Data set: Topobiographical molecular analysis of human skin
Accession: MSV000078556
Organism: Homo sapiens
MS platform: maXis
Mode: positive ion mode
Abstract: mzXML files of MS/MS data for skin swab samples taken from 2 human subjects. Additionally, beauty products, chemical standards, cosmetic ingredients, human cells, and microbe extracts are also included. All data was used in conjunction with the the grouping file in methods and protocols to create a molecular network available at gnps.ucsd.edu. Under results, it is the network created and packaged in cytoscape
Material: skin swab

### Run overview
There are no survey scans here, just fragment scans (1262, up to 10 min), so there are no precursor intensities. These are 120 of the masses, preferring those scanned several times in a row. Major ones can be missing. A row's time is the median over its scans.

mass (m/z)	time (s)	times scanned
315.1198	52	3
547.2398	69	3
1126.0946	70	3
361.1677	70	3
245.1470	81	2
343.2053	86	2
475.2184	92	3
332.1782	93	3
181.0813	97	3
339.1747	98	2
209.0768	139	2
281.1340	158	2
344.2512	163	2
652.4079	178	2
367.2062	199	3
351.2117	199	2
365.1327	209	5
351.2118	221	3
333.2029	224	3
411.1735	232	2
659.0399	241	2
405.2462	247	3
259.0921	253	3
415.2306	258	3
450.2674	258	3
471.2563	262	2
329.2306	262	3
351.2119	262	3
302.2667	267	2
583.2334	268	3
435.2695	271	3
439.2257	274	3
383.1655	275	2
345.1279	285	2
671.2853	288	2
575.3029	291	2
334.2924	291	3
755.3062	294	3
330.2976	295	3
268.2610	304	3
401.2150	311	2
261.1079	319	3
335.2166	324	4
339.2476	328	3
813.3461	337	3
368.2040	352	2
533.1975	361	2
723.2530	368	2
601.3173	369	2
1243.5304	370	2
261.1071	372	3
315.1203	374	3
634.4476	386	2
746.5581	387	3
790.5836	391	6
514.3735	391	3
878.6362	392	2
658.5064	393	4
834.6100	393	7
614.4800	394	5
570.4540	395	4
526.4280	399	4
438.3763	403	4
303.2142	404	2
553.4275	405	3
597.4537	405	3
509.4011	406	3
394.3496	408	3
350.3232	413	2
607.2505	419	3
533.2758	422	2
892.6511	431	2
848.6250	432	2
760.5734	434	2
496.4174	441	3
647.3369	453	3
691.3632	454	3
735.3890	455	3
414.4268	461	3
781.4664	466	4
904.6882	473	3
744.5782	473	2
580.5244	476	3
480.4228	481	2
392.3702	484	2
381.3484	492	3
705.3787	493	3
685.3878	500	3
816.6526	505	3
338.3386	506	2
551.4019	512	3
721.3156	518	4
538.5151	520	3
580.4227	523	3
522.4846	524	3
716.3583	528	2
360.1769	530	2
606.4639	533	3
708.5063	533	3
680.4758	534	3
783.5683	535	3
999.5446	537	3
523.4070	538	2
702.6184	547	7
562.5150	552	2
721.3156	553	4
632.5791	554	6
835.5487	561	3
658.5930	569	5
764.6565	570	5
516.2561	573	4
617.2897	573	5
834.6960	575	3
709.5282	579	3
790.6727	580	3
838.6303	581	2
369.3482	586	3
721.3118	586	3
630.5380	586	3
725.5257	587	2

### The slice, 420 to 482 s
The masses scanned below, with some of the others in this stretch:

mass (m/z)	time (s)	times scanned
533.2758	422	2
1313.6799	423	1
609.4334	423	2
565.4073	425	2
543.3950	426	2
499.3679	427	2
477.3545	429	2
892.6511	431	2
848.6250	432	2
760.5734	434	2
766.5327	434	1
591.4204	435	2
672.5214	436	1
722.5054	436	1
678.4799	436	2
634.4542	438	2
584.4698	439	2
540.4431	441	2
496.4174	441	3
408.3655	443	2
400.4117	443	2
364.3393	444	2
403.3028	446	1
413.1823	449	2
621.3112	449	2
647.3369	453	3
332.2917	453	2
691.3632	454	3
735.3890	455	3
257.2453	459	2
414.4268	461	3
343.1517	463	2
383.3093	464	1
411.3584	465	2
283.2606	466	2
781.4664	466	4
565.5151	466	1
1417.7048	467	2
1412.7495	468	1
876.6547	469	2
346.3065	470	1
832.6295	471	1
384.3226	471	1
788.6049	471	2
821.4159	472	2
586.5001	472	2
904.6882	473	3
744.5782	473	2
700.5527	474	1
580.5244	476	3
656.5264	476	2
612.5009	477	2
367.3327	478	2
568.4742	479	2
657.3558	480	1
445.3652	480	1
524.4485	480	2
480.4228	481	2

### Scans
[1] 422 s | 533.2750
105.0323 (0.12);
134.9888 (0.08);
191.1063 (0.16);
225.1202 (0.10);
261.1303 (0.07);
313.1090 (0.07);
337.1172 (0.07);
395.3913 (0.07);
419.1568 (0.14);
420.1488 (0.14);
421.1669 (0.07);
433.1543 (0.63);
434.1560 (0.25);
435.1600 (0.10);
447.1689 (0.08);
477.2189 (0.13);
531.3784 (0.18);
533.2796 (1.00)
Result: Best ion formula, uncertain: C35H37N2O3+. Class: Benzopyrans.
Peak formulas, by exact mass:
  533.2796 = C35H37N2O3+ (precursor)
  477.2189 = C31H29N2O3+ (loss of C4H8)
  447.1689 = C29H23N2O3+ (loss of C6H14)
  433.1543 = C28H21N2O3+
  337.1172 = C24H17O2+
  225.1202 = C11H17N2O3+
  191.1063 = C12H15O2+
  105.0323 = C7H5O+
Possible structures for C35H36N2O3 [M+H]+ (probability):
  2-Anilino-3-methyl-6-(dibutylamino)fluoran, CCCCN(CCCC)c1ccc2c(c1)Oc1cc(C)c(Nc3ccccc3)cc1C21OC(=O)c2ccccc21 (0.21)
  CCCCN(CCCC)c1ccc2c(c1)C1(OC(=O)c3ccccc31)c1cc(Nc3ccccc3)c(C)cc1O2 (0.03)
  CCN(CCCC(C)C)c1ccc2c(c1)Oc1cc(C)c(Nc3ccccc3)cc1C21OC(=O)c2ccccc21 (in silico) (0.03)
  CCCCCCN(CC)c1ccc2c(c1)Oc1cc(C)c(Nc3ccccc3)cc1C21OC(=O)c2ccccc21 (0.03)
  something else (0.70)

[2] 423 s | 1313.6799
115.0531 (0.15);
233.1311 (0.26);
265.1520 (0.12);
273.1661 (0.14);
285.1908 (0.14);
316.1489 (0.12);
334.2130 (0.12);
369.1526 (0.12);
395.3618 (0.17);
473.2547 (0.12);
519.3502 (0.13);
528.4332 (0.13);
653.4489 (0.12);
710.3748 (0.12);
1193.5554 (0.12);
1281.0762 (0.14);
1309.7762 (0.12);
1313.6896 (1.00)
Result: C64H106NaO26+; most likely C64H106O26 as [M+Na]+. No structure assigned. Another ion of the same compound would help confirm this.
Peak formulas, by exact mass:
  1313.6896 = C64H106NaO26+ (precursor)
  265.1520 = C17H22NaO+
  115.0531 = C9H7+

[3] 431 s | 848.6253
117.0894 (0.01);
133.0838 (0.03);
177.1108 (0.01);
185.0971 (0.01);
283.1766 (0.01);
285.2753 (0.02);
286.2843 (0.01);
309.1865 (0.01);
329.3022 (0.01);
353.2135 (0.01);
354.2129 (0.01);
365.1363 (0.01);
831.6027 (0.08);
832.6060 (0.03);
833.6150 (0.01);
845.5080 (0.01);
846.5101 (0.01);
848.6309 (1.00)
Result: C42H90NO15+; most likely C42H86O15 as [M+NH4]+. No structure assigned. Class: Organooxygen compounds.
Peak formulas, by exact mass:
  848.6309 = C42H90NO15+ (precursor)
  831.6027 = C42H87O15+ (loss of NH3)
  354.2129 = C15H32NO8+
  353.2135 = C16H33O8+
  329.3022 = C20H41O3+
  285.2753 = C18H37O2+
  185.0971 = C13H13O+
  177.1108 = C8H17O4+
  133.0838 = C6H13O3+
  117.0894 = C6H13O2+
Possible structures for C42H86O15 [M+NH4]+ (probability):
  CCCCCCCCCCCCCCOCCOCCOCCOCCOCCOCCOCCOCCOCCOCCOCCOCCOCCOCCO (0.45)
  something else (0.55)

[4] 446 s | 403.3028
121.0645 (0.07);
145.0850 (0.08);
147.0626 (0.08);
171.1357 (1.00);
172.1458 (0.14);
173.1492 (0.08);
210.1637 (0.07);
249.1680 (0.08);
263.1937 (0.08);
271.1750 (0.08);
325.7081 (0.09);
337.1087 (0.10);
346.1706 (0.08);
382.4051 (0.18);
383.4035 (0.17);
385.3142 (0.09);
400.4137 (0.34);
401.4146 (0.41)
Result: The ion is C22H43O6+. A better scan would help confirm this. Much of the strong signal is not assigned to this ion.

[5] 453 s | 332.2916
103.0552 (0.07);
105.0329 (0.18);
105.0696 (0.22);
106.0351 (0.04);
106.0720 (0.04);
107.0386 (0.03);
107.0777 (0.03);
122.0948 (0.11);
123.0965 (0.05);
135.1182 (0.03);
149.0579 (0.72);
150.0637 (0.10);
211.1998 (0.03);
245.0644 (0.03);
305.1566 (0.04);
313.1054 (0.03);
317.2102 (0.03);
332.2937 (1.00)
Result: The ion is C22H38NO+. A better scan would help confirm this.

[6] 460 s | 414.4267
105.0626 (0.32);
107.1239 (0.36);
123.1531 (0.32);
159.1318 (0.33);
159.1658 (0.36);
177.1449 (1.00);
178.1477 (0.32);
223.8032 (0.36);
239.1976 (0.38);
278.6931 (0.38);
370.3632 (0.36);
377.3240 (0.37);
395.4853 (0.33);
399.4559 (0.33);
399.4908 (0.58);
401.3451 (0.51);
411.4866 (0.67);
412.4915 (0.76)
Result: Best ion formula, uncertain: C26H56NO2+. A better scan would help confirm this. Much of the strong signal is not assigned to this ion.

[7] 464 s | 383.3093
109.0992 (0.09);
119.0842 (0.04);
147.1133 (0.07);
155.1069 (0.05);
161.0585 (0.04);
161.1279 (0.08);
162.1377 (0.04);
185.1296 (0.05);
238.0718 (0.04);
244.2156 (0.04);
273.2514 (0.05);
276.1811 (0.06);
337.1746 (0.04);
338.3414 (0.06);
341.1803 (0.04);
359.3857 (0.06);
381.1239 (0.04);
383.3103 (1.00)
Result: Best ion formula, uncertain: C21H44NaO4+. Another ion of the same compound would help confirm this.

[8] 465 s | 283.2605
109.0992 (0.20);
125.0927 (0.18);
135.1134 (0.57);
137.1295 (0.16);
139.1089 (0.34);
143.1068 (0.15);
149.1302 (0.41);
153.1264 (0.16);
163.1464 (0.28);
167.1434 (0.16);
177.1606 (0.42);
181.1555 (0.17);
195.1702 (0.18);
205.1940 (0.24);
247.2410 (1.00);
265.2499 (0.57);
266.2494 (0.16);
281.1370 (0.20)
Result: The ion is C18H35O2+.

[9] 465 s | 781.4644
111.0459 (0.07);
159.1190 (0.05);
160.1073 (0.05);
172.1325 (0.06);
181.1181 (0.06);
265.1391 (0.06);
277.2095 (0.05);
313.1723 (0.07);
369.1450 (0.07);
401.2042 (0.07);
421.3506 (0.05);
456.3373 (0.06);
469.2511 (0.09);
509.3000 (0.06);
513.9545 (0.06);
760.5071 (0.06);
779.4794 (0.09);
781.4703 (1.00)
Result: C40H70NaO13+; most likely C40H70O13 as [M+Na]+. No structure assigned. Another ion of the same compound would help confirm this.
Peak formulas, by exact mass:
  781.4703 = C40H70NaO13+ (precursor)
  509.3000 = C26H46NaO8+
  421.3506 = C23H49O6+
  313.1723 = C18H26NaO3+
  277.2095 = C16H30NaO2+
  181.1181 = C9H18NaO2+

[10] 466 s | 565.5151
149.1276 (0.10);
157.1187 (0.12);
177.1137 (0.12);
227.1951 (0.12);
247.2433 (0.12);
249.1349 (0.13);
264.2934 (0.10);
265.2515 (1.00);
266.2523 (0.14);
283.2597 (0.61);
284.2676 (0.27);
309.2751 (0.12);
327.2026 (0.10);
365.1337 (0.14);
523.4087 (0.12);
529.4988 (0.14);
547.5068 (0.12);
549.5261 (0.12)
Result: Best ion formula, uncertain: C36H69O4+.
Peak formulas, by exact mass:
  547.5068 = C36H67O3+ (loss of H2O)
  529.4988 = C36H65O2+ (loss of 2 H2O)
  309.2751 = C20H37O2+
  283.2597 = C18H35O2+
  265.2515 = C18H33O+
  247.2433 = C18H31+

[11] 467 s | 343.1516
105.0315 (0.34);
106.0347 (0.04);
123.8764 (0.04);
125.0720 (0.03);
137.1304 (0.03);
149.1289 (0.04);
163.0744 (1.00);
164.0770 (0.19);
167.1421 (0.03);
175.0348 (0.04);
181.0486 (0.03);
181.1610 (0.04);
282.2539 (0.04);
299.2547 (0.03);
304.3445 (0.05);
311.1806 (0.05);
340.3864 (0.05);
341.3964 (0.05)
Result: Best ion formula, uncertain: C20H23O5+. A better scan would help confirm this.
Peak formulas, by exact mass:
  163.0744 = C10H11O2+
  105.0315 = C7H5O+
Possible structures for C20H22O5 [M+H]+ (probability):
  Di(propylene glycol) dibenzoate, CC(COCC(C)OC(=O)c1ccccc1)OC(=O)c1ccccc1 (0.19)
  2-(2-benzoyloxypropoxy)propyl benzoate, CC(COC(=O)c1ccccc1)OCC(C)OC(=O)c1ccccc1 (0.11)
  3-(3-benzoyloxypropoxy)propyl benzoate, O=C(OCCCOCCCOC(=O)c1ccccc1)c1ccccc1 (0.06)
  something else (0.64)

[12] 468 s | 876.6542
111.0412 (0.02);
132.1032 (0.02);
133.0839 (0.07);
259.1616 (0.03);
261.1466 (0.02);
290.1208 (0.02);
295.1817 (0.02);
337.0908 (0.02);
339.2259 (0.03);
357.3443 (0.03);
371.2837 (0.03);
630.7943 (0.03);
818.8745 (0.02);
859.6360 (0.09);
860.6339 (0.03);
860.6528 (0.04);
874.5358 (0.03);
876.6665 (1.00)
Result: The ion is C44H94NO15+. A better scan would help confirm this.

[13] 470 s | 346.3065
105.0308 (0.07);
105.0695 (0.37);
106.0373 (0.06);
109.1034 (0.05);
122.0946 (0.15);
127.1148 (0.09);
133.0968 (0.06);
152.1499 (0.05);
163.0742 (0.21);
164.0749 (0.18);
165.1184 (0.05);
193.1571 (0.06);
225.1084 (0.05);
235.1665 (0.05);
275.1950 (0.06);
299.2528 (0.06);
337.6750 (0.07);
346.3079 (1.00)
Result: Best ion formula, uncertain: C23H40NO+. A better scan would help confirm this.

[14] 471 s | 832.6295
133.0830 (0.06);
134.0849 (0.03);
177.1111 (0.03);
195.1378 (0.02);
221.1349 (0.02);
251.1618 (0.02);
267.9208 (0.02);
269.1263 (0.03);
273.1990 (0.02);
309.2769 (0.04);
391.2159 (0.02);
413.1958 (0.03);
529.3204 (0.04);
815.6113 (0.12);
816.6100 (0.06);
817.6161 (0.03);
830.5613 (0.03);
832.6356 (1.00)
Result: The ion is C42H90NO14+. A better scan would help confirm this.

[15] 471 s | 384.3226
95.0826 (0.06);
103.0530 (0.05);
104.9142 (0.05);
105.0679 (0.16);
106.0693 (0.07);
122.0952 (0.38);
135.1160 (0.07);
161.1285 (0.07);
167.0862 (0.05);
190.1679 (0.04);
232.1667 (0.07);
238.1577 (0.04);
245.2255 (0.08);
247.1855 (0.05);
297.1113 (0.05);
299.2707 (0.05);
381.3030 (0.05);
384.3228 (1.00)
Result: A weak lead: FA 18:2 amide of phenethylamine, C26H41NO, [M+H]+.
Peak formulas, by exact mass:
  384.3228 = C26H42NO+ (precursor)
  299.2707 = C22H35+ (loss of C4H7NO)
  245.2255 = C18H29+
  232.1667 = C15H22NO+
  167.0862 = C13H11+
  135.1160 = C10H15+
  122.0952 = C8H12N+
  105.0679 = C8H9+
  103.0530 = C8H7+

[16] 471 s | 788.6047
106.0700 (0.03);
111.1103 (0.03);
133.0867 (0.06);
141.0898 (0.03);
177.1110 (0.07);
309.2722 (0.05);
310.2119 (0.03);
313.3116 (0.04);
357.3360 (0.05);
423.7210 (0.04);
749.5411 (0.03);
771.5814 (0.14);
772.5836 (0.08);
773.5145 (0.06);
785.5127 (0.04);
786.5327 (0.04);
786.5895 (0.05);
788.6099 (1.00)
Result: The ion is C40H86NO13+. A better scan would help confirm this.

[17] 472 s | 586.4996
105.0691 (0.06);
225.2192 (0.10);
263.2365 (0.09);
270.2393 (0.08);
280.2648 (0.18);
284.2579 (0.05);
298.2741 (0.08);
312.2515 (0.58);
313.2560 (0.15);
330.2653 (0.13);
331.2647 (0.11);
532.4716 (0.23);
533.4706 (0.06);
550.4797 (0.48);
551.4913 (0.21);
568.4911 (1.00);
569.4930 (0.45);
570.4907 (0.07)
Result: A weak lead: Cer 34:1;O5, C34H67NO6, [M+H]+.
Peak formulas, by exact mass:
  568.4911 = C34H66NO5+ (loss of H2O)
  550.4797 = C34H64NO4+ (loss of 2 H2O)
  533.4706 = C31H65O6+ (loss of C3H3N)
  532.4716 = C34H62NO3+ (loss of 3 H2O)
  330.2653 = C18H36NO4+
  312.2515 = C18H34NO3+
  298.2741 = C18H36NO2+
  284.2579 = C17H34NO2+
  280.2648 = C18H34NO+
  270.2393 = C16H32NO2+
  263.2365 = C18H31O+
  225.2192 = C15H29O+
  105.0691 = C8H9+

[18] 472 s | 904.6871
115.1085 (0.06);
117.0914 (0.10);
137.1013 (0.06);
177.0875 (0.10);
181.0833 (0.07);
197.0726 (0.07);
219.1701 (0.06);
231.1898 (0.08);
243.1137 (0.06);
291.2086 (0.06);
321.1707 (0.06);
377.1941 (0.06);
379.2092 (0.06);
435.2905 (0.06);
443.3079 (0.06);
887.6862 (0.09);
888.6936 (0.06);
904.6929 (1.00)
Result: Best ion formula, uncertain: C46H98NO15+. Another ion of the same compound would help confirm this.

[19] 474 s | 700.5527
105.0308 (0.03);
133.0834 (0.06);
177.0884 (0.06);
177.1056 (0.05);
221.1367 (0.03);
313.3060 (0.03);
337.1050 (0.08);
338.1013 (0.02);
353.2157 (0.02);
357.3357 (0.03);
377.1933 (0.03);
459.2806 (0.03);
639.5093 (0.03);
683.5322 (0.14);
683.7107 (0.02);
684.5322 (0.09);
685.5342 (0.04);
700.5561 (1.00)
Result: Best ion formula, uncertain: C36H78NO11+. A better scan would help confirm this.

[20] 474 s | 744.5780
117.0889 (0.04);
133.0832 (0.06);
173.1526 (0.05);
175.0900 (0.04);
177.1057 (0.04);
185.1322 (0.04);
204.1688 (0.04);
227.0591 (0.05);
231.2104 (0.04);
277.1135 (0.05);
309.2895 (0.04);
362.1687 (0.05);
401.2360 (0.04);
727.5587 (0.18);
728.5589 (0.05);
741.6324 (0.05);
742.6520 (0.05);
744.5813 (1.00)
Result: Best ion formula, uncertain: C38H82NO12+. Class: Organooxygen compounds. A better scan would help confirm this.
Peak formulas, by exact mass:
  744.5813 = C38H82NO12+ (precursor)
  727.5587 = C38H79O12+ (loss of NH3)
  401.2360 = C17H37O10+
  231.2104 = C17H27+
  185.1322 = C14H17+
  173.1526 = C10H21O2+
  117.0889 = C6H13O2+

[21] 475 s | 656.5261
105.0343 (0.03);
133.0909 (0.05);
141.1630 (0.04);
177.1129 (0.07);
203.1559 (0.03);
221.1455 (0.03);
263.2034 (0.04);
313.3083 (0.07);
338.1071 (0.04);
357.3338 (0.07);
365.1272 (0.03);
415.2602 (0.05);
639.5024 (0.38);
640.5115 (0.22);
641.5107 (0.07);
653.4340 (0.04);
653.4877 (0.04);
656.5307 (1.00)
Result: C34H74NO10+; most likely C34H70O10 as [M+NH4]+. No structure assigned. A better scan would help confirm this.
Peak formulas, by exact mass:
  656.5307 = C34H74NO10+ (precursor)
  639.5024 = C34H71O10+ (loss of NH3)
  357.3338 = C22H45O3+
  313.3083 = C20H41O2+
  141.1630 = C10H21+
  105.0343 = C7H5O+
Possible structures for C34H70O10 [M+NH4]+ (probability):
  CCCCCCCCCCCCCCCCOCCOCCOCCOCCOCCOCCOCCOCCOCCO (0.37)
  something else (0.63)

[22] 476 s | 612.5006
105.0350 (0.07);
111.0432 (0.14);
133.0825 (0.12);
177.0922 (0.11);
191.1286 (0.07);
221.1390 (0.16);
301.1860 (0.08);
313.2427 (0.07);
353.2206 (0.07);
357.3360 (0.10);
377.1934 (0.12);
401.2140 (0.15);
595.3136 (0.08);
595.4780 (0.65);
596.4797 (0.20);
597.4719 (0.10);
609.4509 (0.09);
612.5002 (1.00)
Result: Best ion formula, uncertain: C32H70NO9+. A better scan would help confirm this.

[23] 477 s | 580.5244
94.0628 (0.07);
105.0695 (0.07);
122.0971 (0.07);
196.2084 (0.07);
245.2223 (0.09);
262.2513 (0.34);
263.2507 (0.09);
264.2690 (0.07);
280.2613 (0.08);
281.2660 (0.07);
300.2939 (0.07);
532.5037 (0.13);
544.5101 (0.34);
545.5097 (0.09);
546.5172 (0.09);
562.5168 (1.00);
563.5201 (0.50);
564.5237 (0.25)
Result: A weak lead: Cer 36:2;O3, C36H69NO4, [M+H]+.
Peak formulas, by exact mass:
  562.5168 = C36H68NO3+ (loss of H2O)
  544.5101 = C36H66NO2+ (loss of 2 H2O)
  532.5037 = C35H66NO2+ (loss of CH4O2)
  280.2613 = C18H34NO+
  264.2690 = C18H34N+
  262.2513 = C18H32N+
  245.2223 = C18H29+
  122.0971 = C8H12N+
  105.0695 = C8H9+
  94.0628 = C6H8N+

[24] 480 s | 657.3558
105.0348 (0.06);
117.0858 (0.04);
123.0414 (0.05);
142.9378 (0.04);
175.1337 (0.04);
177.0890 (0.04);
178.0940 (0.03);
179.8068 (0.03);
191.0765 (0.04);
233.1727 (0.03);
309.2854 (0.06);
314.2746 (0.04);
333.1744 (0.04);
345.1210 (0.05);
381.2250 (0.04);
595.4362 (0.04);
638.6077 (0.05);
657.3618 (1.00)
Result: Best ion formula, uncertain: C35H54NaO10+. Another ion of the same compound would help confirm this.

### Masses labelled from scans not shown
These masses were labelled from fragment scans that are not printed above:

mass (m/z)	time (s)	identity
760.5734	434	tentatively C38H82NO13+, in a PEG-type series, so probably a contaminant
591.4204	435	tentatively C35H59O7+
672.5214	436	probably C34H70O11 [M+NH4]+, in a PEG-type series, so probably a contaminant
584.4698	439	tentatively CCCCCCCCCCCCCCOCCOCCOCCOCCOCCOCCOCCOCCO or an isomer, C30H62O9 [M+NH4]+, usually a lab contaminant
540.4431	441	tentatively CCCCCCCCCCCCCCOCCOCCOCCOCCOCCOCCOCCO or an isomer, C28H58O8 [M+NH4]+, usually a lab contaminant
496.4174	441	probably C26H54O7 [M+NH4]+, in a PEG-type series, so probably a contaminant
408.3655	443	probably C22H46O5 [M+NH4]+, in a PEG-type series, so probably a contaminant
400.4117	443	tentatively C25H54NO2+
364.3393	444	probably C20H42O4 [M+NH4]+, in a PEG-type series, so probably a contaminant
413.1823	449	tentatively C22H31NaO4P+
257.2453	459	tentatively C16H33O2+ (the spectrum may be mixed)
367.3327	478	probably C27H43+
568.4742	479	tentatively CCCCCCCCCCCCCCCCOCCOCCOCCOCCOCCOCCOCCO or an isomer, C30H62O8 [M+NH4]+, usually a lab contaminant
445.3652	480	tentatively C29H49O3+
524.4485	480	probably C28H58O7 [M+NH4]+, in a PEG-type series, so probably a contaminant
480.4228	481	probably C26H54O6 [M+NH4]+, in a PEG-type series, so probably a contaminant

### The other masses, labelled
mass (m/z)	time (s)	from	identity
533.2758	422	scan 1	tentatively C35H37N2O3+
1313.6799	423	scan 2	probably C64H106O26 [M+Na]+
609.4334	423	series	likely an ethoxylated polymer, one of a series 44.026 Da apart in neutral mass
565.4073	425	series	likely an ethoxylated polymer, one of a series 44.026 Da apart in neutral mass
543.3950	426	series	likely an ethoxylated polymer, one of a series 44.026 Da apart in neutral mass
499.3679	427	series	likely an ethoxylated polymer, one of a series 44.026 Da apart in neutral mass
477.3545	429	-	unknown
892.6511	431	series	likely an ethoxylated polymer, one of a series 44.026 Da apart in neutral mass
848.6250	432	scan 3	probably C42H86O15 [M+NH4]+, in a PEG-type series, so probably a contaminant
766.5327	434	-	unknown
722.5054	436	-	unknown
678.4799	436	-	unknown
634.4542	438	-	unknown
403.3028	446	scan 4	probably C22H43O6+ (the spectrum may be mixed)
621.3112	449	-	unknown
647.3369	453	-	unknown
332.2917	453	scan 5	probably C22H38NO+
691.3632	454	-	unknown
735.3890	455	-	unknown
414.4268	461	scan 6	tentatively C26H56NO2+ (the spectrum may be mixed)
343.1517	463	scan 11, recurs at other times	tentatively C20H23O5+ (perhaps background, or a peak's tail)
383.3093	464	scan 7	tentatively C21H44NaO4+
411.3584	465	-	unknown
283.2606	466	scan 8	probably C18H35O2+
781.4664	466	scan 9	probably C40H70O13 [M+Na]+
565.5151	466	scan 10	tentatively C36H69O4+
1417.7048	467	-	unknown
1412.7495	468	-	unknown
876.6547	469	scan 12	probably C44H94NO15+, in a PEG-type series, so probably a contaminant
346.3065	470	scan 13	tentatively C23H40NO+
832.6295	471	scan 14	probably C42H90NO14+, in a PEG-type series, so probably a contaminant
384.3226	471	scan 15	tentatively FA 18:2 amide of phenethylamine, C26H41NO [M+H]+
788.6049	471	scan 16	probably C40H86NO13+, in a PEG-type series, so probably a contaminant
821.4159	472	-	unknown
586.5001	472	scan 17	tentatively Cer 34:1;O5, C34H67NO6 [M+H]+
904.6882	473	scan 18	tentatively C46H98NO15+
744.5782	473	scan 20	tentatively C38H82NO12+, in a PEG-type series, so probably a contaminant
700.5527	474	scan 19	tentatively C36H78NO11+, in a PEG-type series, so probably a contaminant
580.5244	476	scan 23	tentatively Cer 36:2;O3, C36H69NO4 [M+H]+
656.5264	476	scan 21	probably C34H70O10 [M+NH4]+, in a PEG-type series, so probably a contaminant
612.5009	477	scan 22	tentatively C32H70NO9+, in a PEG-type series, so probably a contaminant
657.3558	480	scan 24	tentatively C35H54NaO10+